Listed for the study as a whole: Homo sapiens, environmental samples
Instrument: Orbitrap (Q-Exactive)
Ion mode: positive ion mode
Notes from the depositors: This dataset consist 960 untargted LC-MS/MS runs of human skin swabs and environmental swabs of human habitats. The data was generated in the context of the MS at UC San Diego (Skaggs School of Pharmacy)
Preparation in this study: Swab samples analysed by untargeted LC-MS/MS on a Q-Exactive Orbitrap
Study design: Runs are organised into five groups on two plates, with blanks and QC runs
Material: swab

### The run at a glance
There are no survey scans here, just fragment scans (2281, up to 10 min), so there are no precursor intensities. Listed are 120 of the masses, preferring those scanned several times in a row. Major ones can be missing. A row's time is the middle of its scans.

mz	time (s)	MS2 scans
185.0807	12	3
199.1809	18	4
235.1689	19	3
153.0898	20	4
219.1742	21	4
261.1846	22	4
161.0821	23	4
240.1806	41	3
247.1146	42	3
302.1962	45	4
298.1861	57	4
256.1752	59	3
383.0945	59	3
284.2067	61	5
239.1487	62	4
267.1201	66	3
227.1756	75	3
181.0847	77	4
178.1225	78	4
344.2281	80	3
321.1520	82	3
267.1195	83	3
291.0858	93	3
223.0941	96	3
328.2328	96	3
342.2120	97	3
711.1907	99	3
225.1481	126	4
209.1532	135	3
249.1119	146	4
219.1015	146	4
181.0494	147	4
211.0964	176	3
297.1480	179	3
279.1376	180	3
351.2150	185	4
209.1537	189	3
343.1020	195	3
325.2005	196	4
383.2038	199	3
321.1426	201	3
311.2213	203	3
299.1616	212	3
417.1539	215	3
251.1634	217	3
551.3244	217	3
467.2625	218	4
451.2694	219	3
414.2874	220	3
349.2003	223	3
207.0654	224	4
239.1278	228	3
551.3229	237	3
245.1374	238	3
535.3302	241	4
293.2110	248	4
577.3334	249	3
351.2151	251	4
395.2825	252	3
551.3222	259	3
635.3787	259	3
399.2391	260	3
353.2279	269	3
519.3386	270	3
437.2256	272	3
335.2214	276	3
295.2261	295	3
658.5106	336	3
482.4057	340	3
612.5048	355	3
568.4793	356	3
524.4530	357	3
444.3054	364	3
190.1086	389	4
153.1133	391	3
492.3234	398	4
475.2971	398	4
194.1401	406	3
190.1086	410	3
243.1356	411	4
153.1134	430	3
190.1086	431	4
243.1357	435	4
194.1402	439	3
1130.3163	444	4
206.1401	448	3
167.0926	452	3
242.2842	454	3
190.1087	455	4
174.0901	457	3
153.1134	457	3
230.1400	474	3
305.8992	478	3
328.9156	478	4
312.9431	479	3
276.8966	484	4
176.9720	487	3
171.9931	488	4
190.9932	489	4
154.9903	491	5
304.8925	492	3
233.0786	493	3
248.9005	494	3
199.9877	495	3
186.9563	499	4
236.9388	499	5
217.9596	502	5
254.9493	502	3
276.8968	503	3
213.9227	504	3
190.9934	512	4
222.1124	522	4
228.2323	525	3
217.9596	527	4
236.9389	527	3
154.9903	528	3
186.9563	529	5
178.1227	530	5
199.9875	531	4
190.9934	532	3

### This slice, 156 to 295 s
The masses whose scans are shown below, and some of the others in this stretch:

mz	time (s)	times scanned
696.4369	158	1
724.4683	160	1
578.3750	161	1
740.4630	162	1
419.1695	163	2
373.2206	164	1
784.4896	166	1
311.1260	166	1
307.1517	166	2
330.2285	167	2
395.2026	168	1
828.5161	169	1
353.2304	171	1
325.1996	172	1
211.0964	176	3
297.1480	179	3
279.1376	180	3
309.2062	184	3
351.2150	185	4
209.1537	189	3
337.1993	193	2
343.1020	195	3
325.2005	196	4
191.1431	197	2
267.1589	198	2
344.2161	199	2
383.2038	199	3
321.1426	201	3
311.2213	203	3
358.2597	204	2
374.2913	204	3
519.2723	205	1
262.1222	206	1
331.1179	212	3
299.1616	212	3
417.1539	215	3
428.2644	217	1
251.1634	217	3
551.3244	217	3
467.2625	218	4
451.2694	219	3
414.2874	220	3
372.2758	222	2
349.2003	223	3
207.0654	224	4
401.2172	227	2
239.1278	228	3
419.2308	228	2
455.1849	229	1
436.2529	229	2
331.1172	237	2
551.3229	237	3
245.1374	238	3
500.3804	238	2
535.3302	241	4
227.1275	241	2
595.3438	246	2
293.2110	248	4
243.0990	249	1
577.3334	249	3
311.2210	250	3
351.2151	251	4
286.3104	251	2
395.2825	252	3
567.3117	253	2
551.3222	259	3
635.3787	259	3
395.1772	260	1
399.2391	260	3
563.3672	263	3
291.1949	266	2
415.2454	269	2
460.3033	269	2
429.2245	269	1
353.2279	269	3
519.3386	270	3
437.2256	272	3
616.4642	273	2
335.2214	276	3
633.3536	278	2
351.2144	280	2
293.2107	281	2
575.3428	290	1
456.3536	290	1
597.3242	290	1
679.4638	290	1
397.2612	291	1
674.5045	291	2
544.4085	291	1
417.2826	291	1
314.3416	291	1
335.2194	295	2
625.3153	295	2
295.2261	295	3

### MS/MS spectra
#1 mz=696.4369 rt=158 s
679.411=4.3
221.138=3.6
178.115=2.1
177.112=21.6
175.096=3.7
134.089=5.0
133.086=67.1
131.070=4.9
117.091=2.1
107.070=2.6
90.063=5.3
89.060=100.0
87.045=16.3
Likely HO-PEG15-OH, OCCOCCOCCOCCOCCOCCOCCOCCOCCOCCOCCOCCOCCOCCOCCO (C30H62O16, [M+NH4]+). Estimated probability 0.89.
Candidates for C30H62O16 [M+NH4]+, with the chance of each:
89% HO-PEG15-OH, OCCOCCOCCOCCOCCOCCOCCOCCOCCOCCOCCOCCOCCOCCOCCO
11% none of these
Fragment ions:
679.411 = C30H63O16+ (loss of NH3)
177.112 = C8H17O4+
131.070 = C6H11O3+
89.060 = C4H9O2+
87.045 = C4H7O2+

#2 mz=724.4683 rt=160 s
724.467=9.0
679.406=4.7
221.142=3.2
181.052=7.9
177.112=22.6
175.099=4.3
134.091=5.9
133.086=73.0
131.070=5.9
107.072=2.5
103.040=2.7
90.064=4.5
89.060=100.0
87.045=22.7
Ion formula probably C32H70NO16+. Estimated probability 0.59.
Candidates for C32H66O16 [M+NH4]+, with the chance of each:
11% OCCOCCOCCOCCOCCOCCOCCOCCCCOCCOCCOCCOCCOCCOCCOCCO (in silico)
4% CCOCCOCCOCCOCCOCCOCCOCCOCCOCCOCCOCCOCCOCCOCCOCCO
85% none of these
Fragment ions:
724.467 = C32H70NO16+ precursor
177.112 = C8H17O4+
131.070 = C6H11O3+
89.060 = C4H9O2+
87.045 = C4H7O2+

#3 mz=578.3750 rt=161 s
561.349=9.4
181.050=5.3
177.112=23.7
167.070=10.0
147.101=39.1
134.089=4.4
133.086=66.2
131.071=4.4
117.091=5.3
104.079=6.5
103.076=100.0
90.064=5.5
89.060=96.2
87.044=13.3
[M+NH4]+ of C25H52O13; best candidate, uncertain: COCCOCCOCCOCCOCCOCCOCCOCCOCCOCCOCCOCCO. Estimated probability 0.70. Class: Organooxygen compounds.
Candidates for C25H52O13 [M+NH4]+, with the chance of each:
70% COCCOCCOCCOCCOCCOCCOCCOCCOCCOCCOCCOCCO
30% none of these
Fragment ions:
561.349 = C25H53O13+ (loss of NH3)
181.050 = C9H9O4+
177.112 = C8H17O4+
167.070 = C9H11O3+
147.101 = C7H15O3+
131.071 = C6H11O3+
117.091 = C6H13O2+
103.076 = C5H11O2+
89.060 = C4H9O2+
87.044 = C4H7O2+

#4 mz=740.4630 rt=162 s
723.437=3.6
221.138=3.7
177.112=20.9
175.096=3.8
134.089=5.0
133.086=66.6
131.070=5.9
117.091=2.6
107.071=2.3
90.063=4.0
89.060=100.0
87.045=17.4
Likely HO-PEG16-OH, OCCOCCOCCOCCOCCOCCOCCOCCOCCOCCOCCOCCOCCOCCOCCOCCO (C32H66O17, [M+NH4]+). Estimated probability 0.84. Class: Organooxygen compounds.
Candidates for C32H66O17 [M+NH4]+, with the chance of each:
84% HO-PEG16-OH, OCCOCCOCCOCCOCCOCCOCCOCCOCCOCCOCCOCCOCCOCCOCCOCCO
16% none of these
Fragment ions:
177.112 = C8H17O4+
131.070 = C6H11O3+
89.060 = C4H9O2+
87.045 = C4H7O2+

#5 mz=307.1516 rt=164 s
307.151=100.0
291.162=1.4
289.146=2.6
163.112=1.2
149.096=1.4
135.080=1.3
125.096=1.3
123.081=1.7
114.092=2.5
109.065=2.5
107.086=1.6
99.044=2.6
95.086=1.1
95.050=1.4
C15H24NaO5+; most likely C15H24O5 as [M+Na]+. No structure assigned. Estimated probability 0.87.
Fragment ions:
307.151 = C15H24NaO5+ precursor
163.112 = C11H15O+ (loss of C4H9NaO4)
149.096 = C10H13O+ (loss of C5H11NaO4)
135.080 = C9H11O+ (loss of C6H13NaO4)
125.096 = C8H13O+ (loss of C7H11NaO4)
123.081 = C8H11O+ (loss of C7H13NaO4)
109.065 = C7H9O+ (loss of C8H15NaO4)
107.086 = C8H11+
99.044 = C5H7O2+
95.086 = C7H11+
95.050 = C6H7O+

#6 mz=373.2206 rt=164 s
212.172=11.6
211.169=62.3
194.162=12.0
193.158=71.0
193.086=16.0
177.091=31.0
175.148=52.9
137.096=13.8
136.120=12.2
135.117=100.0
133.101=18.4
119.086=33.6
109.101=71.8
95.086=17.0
C19H33O7+; most likely C19H32O7 as [M+H]+. No structure assigned. Estimated probability 0.97.
Candidates for C19H32O7 [M+H]+, with the chance of each:
12% CC1=CC(=O)CC(C)(C)C1CCC(C)OC1OC(CO)C(O)C(O)C1O
88% none of these
Fragment ions:
211.169 = C13H23O2+ (loss of C6H10O5)
193.158 = C13H21O+ (loss of C6H12O6)
193.086 = C11H13O3+
177.091 = C11H13O2+
175.148 = C13H19+ (loss of C6H14O7)
137.096 = C9H13O+
135.117 = C10H15+
119.086 = C9H11+
109.101 = C8H13+
95.086 = C7H11+

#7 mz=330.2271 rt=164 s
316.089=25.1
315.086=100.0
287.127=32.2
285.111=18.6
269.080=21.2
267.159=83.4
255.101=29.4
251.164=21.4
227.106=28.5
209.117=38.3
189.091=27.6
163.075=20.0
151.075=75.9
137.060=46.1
C17H32NO5+; most likely C17H28O5 as [M+NH4]+. No structure assigned. Much of the strong signal is not assigned to this ion.

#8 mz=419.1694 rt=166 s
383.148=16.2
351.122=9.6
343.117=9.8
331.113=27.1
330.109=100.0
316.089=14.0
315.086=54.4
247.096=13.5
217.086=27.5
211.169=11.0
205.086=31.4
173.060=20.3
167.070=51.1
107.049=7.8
Likely syringaresinol, COc1cc(C2OCC3C(c4cc(OC)c(O)c(OC)c4)OCC23)cc(OC)c1O or a close isomer (C22H26O8, [M+H]+). Estimated probability 0.79.
Candidates for C22H26O8 [M+H]+, with the chance of each:
43% syringaresinol, COc1cc(C2OCC3C(c4cc(OC)c(O)c(OC)c4)OCC23)cc(OC)c1O
57% none of these
Fragment ions:
383.148 = C22H23O6+ (loss of 2 H2O)
351.122 = C21H19O5+
343.117 = C19H19O6+ (loss of C3H8O2)
330.109 = C18H18O6+•
315.086 = C17H15O6+ (loss of C5H12O2)
247.096 = C14H15O4+ (loss of C8H12O4)
217.086 = C13H13O3+
205.086 = C12H13O3+
173.060 = C11H9O2+
167.070 = C9H11O3+
107.049 = C7H7O+

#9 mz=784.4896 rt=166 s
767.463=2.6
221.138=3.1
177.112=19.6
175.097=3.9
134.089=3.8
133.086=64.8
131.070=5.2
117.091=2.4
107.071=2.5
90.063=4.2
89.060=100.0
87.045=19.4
Likely HO-PEG17-OH, OCCOCCOCCOCCOCCOCCOCCOCCOCCOCCOCCOCCOCCOCCOCCOCCOCCO (C34H70O18, [M+NH4]+). Estimated probability 0.87.
Candidates for C34H70O18 [M+NH4]+, with the chance of each:
87% HO-PEG17-OH, OCCOCCOCCOCCOCCOCCOCCOCCOCCOCCOCCOCCOCCOCCOCCOCCOCCO
13% none of these
Fragment ions:
177.112 = C8H17O4+
131.070 = C6H11O3+
89.060 = C4H9O2+
87.045 = C4H7O2+

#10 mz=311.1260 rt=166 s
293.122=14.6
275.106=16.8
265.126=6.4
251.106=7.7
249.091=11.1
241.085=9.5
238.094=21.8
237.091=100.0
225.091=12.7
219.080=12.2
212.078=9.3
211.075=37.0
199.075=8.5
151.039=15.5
Ion formula probably C19H19O4+. A better scan would help confirm this. Estimated probability 0.56.
Candidates for C19H18O4 [M+H]+, with the chance of each:
10% O=C1CCc2ccc(O)c(c2)-c2cc(ccc2O)CCC2OC12
4% O=C1C=CCCc2ccc(O)c(c2)-c2cc(ccc2O)CC1O
86% none of these
Fragment ions:
275.106 = C19H15O2+ (loss of 2 H2O)
251.106 = C17H15O2+ (loss of C2H4O2)
249.091 = C17H13O2+ (loss of C2H6O2)
241.085 = C15H13O3+ (loss of C4H6O)
237.091 = C16H13O2+ (loss of C3H6O2)
225.091 = C15H13O2+ (loss of C4H6O2)
219.080 = C16H11O+ (loss of C3H8O3)
211.075 = C14H11O2+ (loss of C5H8O2)
199.075 = C13H11O2+ (loss of C6H8O2)
151.039 = C8H7O3+ (loss of C11H12O)

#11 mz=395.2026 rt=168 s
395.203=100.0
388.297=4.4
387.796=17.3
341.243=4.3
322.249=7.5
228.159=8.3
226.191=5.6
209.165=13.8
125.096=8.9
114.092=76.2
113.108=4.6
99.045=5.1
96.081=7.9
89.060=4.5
Appears at about the same time as scan 6, and together they fit one molecule, C19H32O7, as [M+H]+ there and [M+Na]+ here. The ion is then C19H32NaO7+.

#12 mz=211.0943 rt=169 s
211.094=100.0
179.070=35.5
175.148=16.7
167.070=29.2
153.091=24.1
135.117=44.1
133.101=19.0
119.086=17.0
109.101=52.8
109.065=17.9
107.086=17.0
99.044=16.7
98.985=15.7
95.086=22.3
C9H16NaO4+; most likely C9H16O4 as [M+Na]+. No structure assigned. A better scan would help confirm this. Estimated probability 0.78.
Candidates for C9H16O4 [M+Na]+, with the chance of each:
9% Azelaic acid, O=C(O)CCCCCCCC(=O)O
3% 4,6-dihydroxy-3,5,7-trimethyloxepan-2-one, CC1OC(=O)C(C)C(O)C(C)C1O
88% none of these
Fragment ions:
211.094 = C9H16NaO4+ precursor
153.091 = C9H13O2+
119.086 = C9H11+
109.101 = C8H13+ (loss of CH3NaO4)
109.065 = C7H9O+
107.086 = C8H11+
99.044 = C5H7O2+ (loss of C4H9NaO2)
95.086 = C7H11+ (loss of C2H5NaO4)

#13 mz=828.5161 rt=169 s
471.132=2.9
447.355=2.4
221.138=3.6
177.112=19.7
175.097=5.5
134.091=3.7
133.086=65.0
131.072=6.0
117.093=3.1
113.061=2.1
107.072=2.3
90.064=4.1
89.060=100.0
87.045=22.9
Likely OCCOCCOCCOCCOCCOCCOCCOCCOCCOCCOCCOCCOCCOCCOCCOCCOCCOCCO (C36H74O19, [M+NH4]+). Estimated probability 0.70.
Candidates for C36H74O19 [M+NH4]+, with the chance of each:
70% OCCOCCOCCOCCOCCOCCOCCOCCOCCOCCOCCOCCOCCOCCOCCOCCOCCOCCO
30% none of these
Fragment ions:
177.112 = C8H17O4+
175.097 = C8H15O4+
89.060 = C4H9O2+
87.045 = C4H7O2+

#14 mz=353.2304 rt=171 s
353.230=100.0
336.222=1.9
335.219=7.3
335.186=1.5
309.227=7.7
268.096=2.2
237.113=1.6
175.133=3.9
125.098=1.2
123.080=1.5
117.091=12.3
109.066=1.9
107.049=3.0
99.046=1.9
Small ions: 123.080 C8H11O+, 117.091 C6H13O2+, 107.049 C7H7O+. No formula scored well. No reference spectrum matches.

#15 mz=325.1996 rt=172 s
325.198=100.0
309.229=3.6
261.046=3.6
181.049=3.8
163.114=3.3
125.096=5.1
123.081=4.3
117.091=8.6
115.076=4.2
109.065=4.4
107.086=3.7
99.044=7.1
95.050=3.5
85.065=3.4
Small ions: 125.096 C8H13O+, 123.081 C8H11O+, 117.091 C6H13O2+, 115.076 C6H11O2+, 109.065 C7H9O+, 107.086 C8H11+, 99.044 C5H7O2+, 95.050 C6H7O+, 85.065 C5H9O+. Tentative formulas, best first: C18H29O5+ 0.26. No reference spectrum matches.

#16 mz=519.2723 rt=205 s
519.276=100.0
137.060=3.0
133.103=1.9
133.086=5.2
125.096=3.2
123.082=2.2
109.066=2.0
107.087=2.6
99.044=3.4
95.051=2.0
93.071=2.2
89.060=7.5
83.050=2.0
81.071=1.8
Small ions: 125.096 C8H13O+, 99.044 C5H7O2+, 89.060 C4H9O2+. Possible markers: 89.060 (polyethylene glycol unit). No formula scored well. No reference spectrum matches.

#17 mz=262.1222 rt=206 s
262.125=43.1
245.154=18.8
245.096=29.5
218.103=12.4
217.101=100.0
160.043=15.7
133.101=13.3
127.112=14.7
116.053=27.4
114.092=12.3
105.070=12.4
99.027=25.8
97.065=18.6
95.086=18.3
Neutral losses: NH3 to 245.096, CH3NO to 217.101. Tentative formulas, best first: C10H20N3O3S+ 0.52; C18H16NO+ 0.48. Top candidate: [M+H]+ of C10H19N3O3S. Under C10H20N3O3S+: fragment formulas: 245.096 C10H17N2O3S+, 217.101 C9H17N2O2S+, 160.043 C6H10NO2S+, 127.112 C8H15O+, 116.053 C5H10NS+, 114.092 C6H12NO+, 105.070 C8H9+, 99.027 C5H7S+, 97.065 C6H9O+, 95.086 C7H11+. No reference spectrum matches.

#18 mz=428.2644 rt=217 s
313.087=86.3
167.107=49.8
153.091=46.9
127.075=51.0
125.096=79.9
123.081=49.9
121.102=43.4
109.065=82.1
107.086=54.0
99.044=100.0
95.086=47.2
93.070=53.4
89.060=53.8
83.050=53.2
Ion formula probably C22H38NO7+. Estimated probability 0.86.
Fragment ions:
167.107 = C10H15O2+
153.091 = C9H13O2+
127.075 = C7H11O2+
125.096 = C8H13O+
123.081 = C8H11O+
121.102 = C9H13+
109.065 = C7H9O+
107.086 = C8H11+
99.044 = C5H7O2+
95.086 = C7H11+
93.070 = C7H9+
89.060 = C4H9O2+
83.050 = C5H7O+

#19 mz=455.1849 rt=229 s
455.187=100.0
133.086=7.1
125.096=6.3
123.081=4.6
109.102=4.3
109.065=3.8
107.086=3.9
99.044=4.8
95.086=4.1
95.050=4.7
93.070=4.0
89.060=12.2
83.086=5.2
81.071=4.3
Small ions: 125.096 C8H13O+, 123.081 C8H11O+, 109.102 C8H13+, 109.065 C7H9O+, 107.086 C8H11+, 99.044 C5H7O2+, 95.086 C7H11+, 95.050 C6H7O+, 93.070 C7H9+, 89.060 C4H9O2+, 83.086 C6H11+, 81.071 C6H9+. Possible markers: 89.060 (polyethylene glycol unit). No formula scored well. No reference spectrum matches.

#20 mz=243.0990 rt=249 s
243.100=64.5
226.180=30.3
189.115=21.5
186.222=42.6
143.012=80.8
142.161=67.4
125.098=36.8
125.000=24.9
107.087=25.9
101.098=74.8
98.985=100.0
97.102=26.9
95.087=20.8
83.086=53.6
Composition C13H16NaO3+; not identified further. This ion alone may not settle the call.

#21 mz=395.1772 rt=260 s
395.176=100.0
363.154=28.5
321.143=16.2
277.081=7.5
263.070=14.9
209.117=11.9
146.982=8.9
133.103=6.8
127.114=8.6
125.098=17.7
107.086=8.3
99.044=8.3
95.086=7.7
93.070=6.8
Small ions: 107.086 C8H11+, 99.044 C5H7O2+, 95.086 C7H11+, 93.070 C7H9+. No formula scored well. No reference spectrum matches.

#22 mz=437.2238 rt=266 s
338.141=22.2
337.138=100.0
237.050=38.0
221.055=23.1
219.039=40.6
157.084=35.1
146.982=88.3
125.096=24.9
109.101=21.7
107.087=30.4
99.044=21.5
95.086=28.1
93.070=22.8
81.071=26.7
Small ions: 125.096 C8H13O+, 109.101 C8H13+, 99.044 C5H7O2+, 95.086 C7H11+, 93.070 C7H9+, 81.071 C6H9+. No formula scored well. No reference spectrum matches.

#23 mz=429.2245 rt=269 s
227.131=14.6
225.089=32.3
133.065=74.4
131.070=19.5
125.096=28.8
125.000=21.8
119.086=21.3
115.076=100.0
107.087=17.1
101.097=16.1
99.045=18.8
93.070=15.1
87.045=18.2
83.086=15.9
Ion formula probably C23H34NaO6+. This ion alone may not settle the call. Estimated probability 0.61.
Fragment ions:
225.089 = C13H14NaO2+
133.065 = C9H9O+
131.070 = C6H11O3+
125.096 = C8H13O+
119.086 = C9H11+
115.076 = C6H11O2+
101.097 = C6H13O+
99.045 = C5H7O2+
93.070 = C7H9+
83.086 = C6H11+

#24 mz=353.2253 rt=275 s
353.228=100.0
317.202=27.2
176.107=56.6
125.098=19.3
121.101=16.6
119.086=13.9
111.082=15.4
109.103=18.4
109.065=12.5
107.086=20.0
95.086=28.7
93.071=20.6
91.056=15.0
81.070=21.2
Small ions: 121.101 C9H13+, 119.086 C9H11+, 109.065 C7H9O+, 107.086 C8H11+, 95.086 C7H11+, 81.070 C6H9+. No formula scored well. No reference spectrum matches.

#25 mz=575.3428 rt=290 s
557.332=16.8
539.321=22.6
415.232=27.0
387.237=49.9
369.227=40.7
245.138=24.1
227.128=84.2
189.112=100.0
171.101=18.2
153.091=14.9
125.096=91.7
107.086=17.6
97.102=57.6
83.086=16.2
Ion formula probably C29H51O11+.
Fragment ions:
557.332 = C29H49O10+ (loss of H2O)
539.321 = C29H47O9+ (loss of 2 H2O)
415.232 = C21H35O8+ (loss of C8H16O3)
387.237 = C20H35O7+ (loss of C9H16O4)
369.227 = C20H33O6+
245.138 = C12H21O5+
227.128 = C12H19O4+
189.112 = C9H17O4+
171.101 = C9H15O3+
153.091 = C9H13O2+
125.096 = C8H13O+
107.086 = C8H11+
97.102 = C7H13+
83.086 = C6H11+

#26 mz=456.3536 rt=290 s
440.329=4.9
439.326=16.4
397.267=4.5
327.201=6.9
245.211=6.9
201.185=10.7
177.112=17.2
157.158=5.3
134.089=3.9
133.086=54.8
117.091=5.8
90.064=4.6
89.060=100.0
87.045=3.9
[M+NH4]+ of C22H46O8; best candidate, uncertain: CCCCCCCCOCCOCCOCCOCCOCCOCCOCCO. Estimated probability 0.50.
Candidates for C22H46O8 [M+NH4]+, with the chance of each:
50% CCCCCCCCOCCOCCOCCOCCOCCOCCOCCO
7% CCCCC(CC)COCCOCCOCCOCCOCCOCCOCCO
43% none of these
Fragment ions:
439.326 = C22H47O8+ (loss of NH3)
327.201 = C14H31O8+ (loss of C8H19N)
245.211 = C14H29O3+
201.185 = C12H25O2+
177.112 = C8H17O4+
157.158 = C10H21O+
117.091 = C6H13O2+
89.060 = C4H9O2+

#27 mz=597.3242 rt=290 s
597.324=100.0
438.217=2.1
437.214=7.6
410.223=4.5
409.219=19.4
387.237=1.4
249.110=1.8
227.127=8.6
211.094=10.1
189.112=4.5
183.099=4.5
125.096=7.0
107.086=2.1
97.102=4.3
Ion formula probably C29H50NaO11+.
Fragment ions:
597.324 = C29H50NaO11+ precursor
437.214 = C21H34NaO8+ (loss of C8H16O3)
409.219 = C20H34NaO7+ (loss of C9H16O4)
387.237 = C20H35O7+
249.110 = C12H18NaO4+
227.127 = C12H19O4+
211.094 = C9H16NaO4+
189.112 = C9H17O4+
183.099 = C8H16NaO3+
125.096 = C8H13O+
107.086 = C8H11+
97.102 = C7H13+

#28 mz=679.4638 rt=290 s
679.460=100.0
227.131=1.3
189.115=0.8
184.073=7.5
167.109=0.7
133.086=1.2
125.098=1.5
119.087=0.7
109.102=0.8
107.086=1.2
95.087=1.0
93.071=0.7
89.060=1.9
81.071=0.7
Small ions: 109.102 C8H13+, 107.086 C8H11+, 89.060 C4H9O2+. Possible markers: 89.060 (polyethylene glycol unit). No formula scored well. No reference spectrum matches.

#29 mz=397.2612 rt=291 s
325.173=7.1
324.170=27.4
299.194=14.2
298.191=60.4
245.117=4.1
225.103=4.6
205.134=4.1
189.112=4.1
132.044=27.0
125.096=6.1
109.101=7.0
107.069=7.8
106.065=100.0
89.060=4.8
C23H33N4O2+; most likely C23H32N4O2 as [M+H]+. No structure assigned. Estimated probability 0.78.
Candidates for C23H32N4O2 [M+H]+, with the chance of each:
43% CCCCNC(=O)Nc1ccc(Cc2ccc(NC(=O)NCCCC)cc2)cc1
5% CC(C)CNC(=O)Nc1ccc(Cc2ccc(NC(=O)NCC(C)C)cc2)cc1
52% none of these
Fragment ions:
324.170 = C19H22N3O2+ (loss of C4H11N)
298.191 = C18H24N3O+ (loss of C5H9NO)
225.103 = C14H13N2O+ (loss of C9H20N2O)
205.134 = C12H17N2O+ (loss of C11H16N2O)
132.044 = C8H6NO+
125.096 = C8H13O+
109.101 = C8H13+
106.065 = C7H8N+

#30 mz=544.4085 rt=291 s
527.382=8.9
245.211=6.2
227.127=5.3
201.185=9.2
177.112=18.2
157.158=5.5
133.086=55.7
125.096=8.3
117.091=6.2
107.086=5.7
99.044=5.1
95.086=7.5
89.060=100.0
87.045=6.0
Small ions: 157.158 C10H21O+, 125.096 C8H13O+, 117.091 C6H13O2+, 107.086 C8H11+, 99.044 C5H7O2+, 95.086 C7H11+, 89.060 C4H9O2+, 87.045 C4H7O2+. Possible markers: 89.060 (polyethylene glycol unit). No formula scored well. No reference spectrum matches.

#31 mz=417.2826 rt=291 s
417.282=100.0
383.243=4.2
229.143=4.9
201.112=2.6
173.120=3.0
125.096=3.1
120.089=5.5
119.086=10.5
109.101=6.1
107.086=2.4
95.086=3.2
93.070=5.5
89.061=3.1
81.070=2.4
Small ions: 125.096 C8H13O+, 119.086 C9H11+, 109.101 C8H13+, 107.086 C8H11+, 95.086 C7H11+, 93.070 C7H9+, 81.070 C6H9+. No formula scored well. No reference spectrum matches.

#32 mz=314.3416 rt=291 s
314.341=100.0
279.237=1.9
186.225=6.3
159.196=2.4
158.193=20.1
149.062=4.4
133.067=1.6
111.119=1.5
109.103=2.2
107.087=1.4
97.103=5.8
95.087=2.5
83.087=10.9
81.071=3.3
Composition C20H44NO+; not identified further. A better scan would help confirm this.

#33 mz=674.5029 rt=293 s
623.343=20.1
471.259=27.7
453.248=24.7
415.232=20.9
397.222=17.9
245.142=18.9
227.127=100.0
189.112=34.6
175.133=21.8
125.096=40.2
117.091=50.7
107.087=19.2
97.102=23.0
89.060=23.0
[M+NH4]+ of C33H68O12; best candidate, uncertain: PPG (11), CC(O)COC(C)COC(C)COC(C)COC(C)COC(C)COC(C)COC(C)COC(C)COC(C)COC(C)CO. A better scan would help confirm this. Estimated probability 0.55.
Candidates for C33H68O12 [M+NH4]+, with the chance of each:
55% PPG (11), CC(O)COC(C)COC(C)COC(C)COC(C)COC(C)COC(C)COC(C)COC(C)COC(C)COC(C)CO
45% none of these
Fragment ions:
245.142 = C15H19NO2+•
227.127 = C12H19O4+
189.112 = C9H17O4+
175.133 = C9H19O3+
125.096 = C8H13O+
117.091 = C6H13O2+
97.102 = C7H13+
89.060 = C4H9O2+

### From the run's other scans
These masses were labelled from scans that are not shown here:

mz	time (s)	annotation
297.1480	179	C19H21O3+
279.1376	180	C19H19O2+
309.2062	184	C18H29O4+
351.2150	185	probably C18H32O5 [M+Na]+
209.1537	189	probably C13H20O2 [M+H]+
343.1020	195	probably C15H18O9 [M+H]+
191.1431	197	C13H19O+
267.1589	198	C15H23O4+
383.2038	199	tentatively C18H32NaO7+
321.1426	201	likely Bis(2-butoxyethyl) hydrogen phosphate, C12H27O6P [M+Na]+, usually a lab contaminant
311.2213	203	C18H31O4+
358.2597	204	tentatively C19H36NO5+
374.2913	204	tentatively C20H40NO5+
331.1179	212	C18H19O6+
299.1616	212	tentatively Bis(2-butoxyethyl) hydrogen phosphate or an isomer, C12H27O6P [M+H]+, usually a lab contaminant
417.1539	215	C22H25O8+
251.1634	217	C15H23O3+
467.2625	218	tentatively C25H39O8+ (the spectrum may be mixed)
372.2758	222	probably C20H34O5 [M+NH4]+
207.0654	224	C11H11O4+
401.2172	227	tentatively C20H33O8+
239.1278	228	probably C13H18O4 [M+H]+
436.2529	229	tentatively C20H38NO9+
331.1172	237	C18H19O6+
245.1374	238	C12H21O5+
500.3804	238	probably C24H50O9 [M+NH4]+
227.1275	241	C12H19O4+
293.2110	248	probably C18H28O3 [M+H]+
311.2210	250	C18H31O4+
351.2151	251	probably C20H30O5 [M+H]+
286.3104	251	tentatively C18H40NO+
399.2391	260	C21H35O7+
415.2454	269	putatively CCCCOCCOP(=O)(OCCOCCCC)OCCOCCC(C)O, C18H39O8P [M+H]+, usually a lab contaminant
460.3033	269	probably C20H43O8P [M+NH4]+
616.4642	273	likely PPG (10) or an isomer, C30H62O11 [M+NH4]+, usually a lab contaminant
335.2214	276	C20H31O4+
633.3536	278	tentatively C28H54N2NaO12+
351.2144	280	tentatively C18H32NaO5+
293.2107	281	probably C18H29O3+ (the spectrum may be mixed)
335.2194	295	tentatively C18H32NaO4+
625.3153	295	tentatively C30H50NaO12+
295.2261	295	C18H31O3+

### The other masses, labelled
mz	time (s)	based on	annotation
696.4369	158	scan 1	likely HO-PEG15-OH, C30H62O16 [M+NH4]+, usually a lab contaminant
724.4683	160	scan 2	tentatively C32H70NO16+, in a PEG-type series, so probably a contaminant
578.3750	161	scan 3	tentatively COCCOCCOCCOCCOCCOCCOCCOCCOCCOCCOCCOCCO, C25H52O13 [M+NH4]+, usually a lab contaminant
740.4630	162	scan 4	likely HO-PEG16-OH, C32H66O17 [M+NH4]+, usually a lab contaminant
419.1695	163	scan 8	likely syringaresinol or an isomer, C22H26O8 [M+H]+
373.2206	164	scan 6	probably C19H32O7 [M+H]+
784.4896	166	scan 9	likely HO-PEG17-OH, C34H70O18 [M+NH4]+, usually a lab contaminant
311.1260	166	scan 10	tentatively C19H19O4+
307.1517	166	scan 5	probably C15H24O5 [M+Na]+
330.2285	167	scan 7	probably C17H28O5 [M+NH4]+ (the spectrum may be mixed)
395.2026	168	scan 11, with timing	probably [M+Na]+ of the molecule that gives 373.2206 (C19H32O7)
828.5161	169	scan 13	likely OCCOCCOCCOCCOCCOCCOCCOCCOCCOCCOCCOCCOCCOCCOCCOCCOCCOCCO, C36H74O19 [M+NH4]+, usually a lab contaminant
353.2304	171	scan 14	unknown
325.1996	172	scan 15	unknown
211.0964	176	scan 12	probably C9H16O4 [M+Na]+
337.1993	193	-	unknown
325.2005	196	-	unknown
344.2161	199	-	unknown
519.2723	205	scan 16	unknown
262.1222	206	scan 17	unknown
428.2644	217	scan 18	tentatively C22H38NO7+
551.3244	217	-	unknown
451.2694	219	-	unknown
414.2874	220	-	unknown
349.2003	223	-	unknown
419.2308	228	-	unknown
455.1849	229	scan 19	unknown
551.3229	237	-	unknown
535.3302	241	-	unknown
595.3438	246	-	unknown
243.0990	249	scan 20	probably C13H16NaO3+
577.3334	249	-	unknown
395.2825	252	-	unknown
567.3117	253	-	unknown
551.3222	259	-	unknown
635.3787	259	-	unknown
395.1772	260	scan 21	unknown
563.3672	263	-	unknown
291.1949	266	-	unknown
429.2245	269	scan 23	tentatively C23H34NaO6+
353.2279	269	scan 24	unknown
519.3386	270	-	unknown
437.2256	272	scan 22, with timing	probably [M+Na]+ of the molecule that gives 415.2454 (putatively CCCCOCCOP(=O)(OCCOCCCC)OCCOCCC(C)O), usually a lab contaminant
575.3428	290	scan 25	tentatively C29H51O11+
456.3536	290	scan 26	tentatively CCCCCCCCOCCOCCOCCOCCOCCOCCOCCO, C22H46O8 [M+NH4]+, usually a lab contaminant
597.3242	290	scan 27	tentatively C29H50NaO11+
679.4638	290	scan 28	unknown
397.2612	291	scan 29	probably C23H32N4O2 [M+H]+
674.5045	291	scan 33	tentatively PPG (11), C33H68O12 [M+NH4]+, usually a lab contaminant
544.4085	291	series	likely a PEG-type polymer or detergent, one of a series with steps of C2H4O
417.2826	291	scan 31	unknown
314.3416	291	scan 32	probably C20H44NO+

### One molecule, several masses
- At 164 s, 2 masses probably come from one molecule, C19H32O7: 373.2206 [M+H]+ and 395.2026 [M+Na]+.
- At 269 s, 2 masses probably come from one molecule, putatively CCCCOCCOP(=O)(OCCOCCCC)OCCOCCC(C)O (C18H39O8P), usually a lab contaminant: 415.2454 [M+H]+ and 437.2256 [M+Na]+.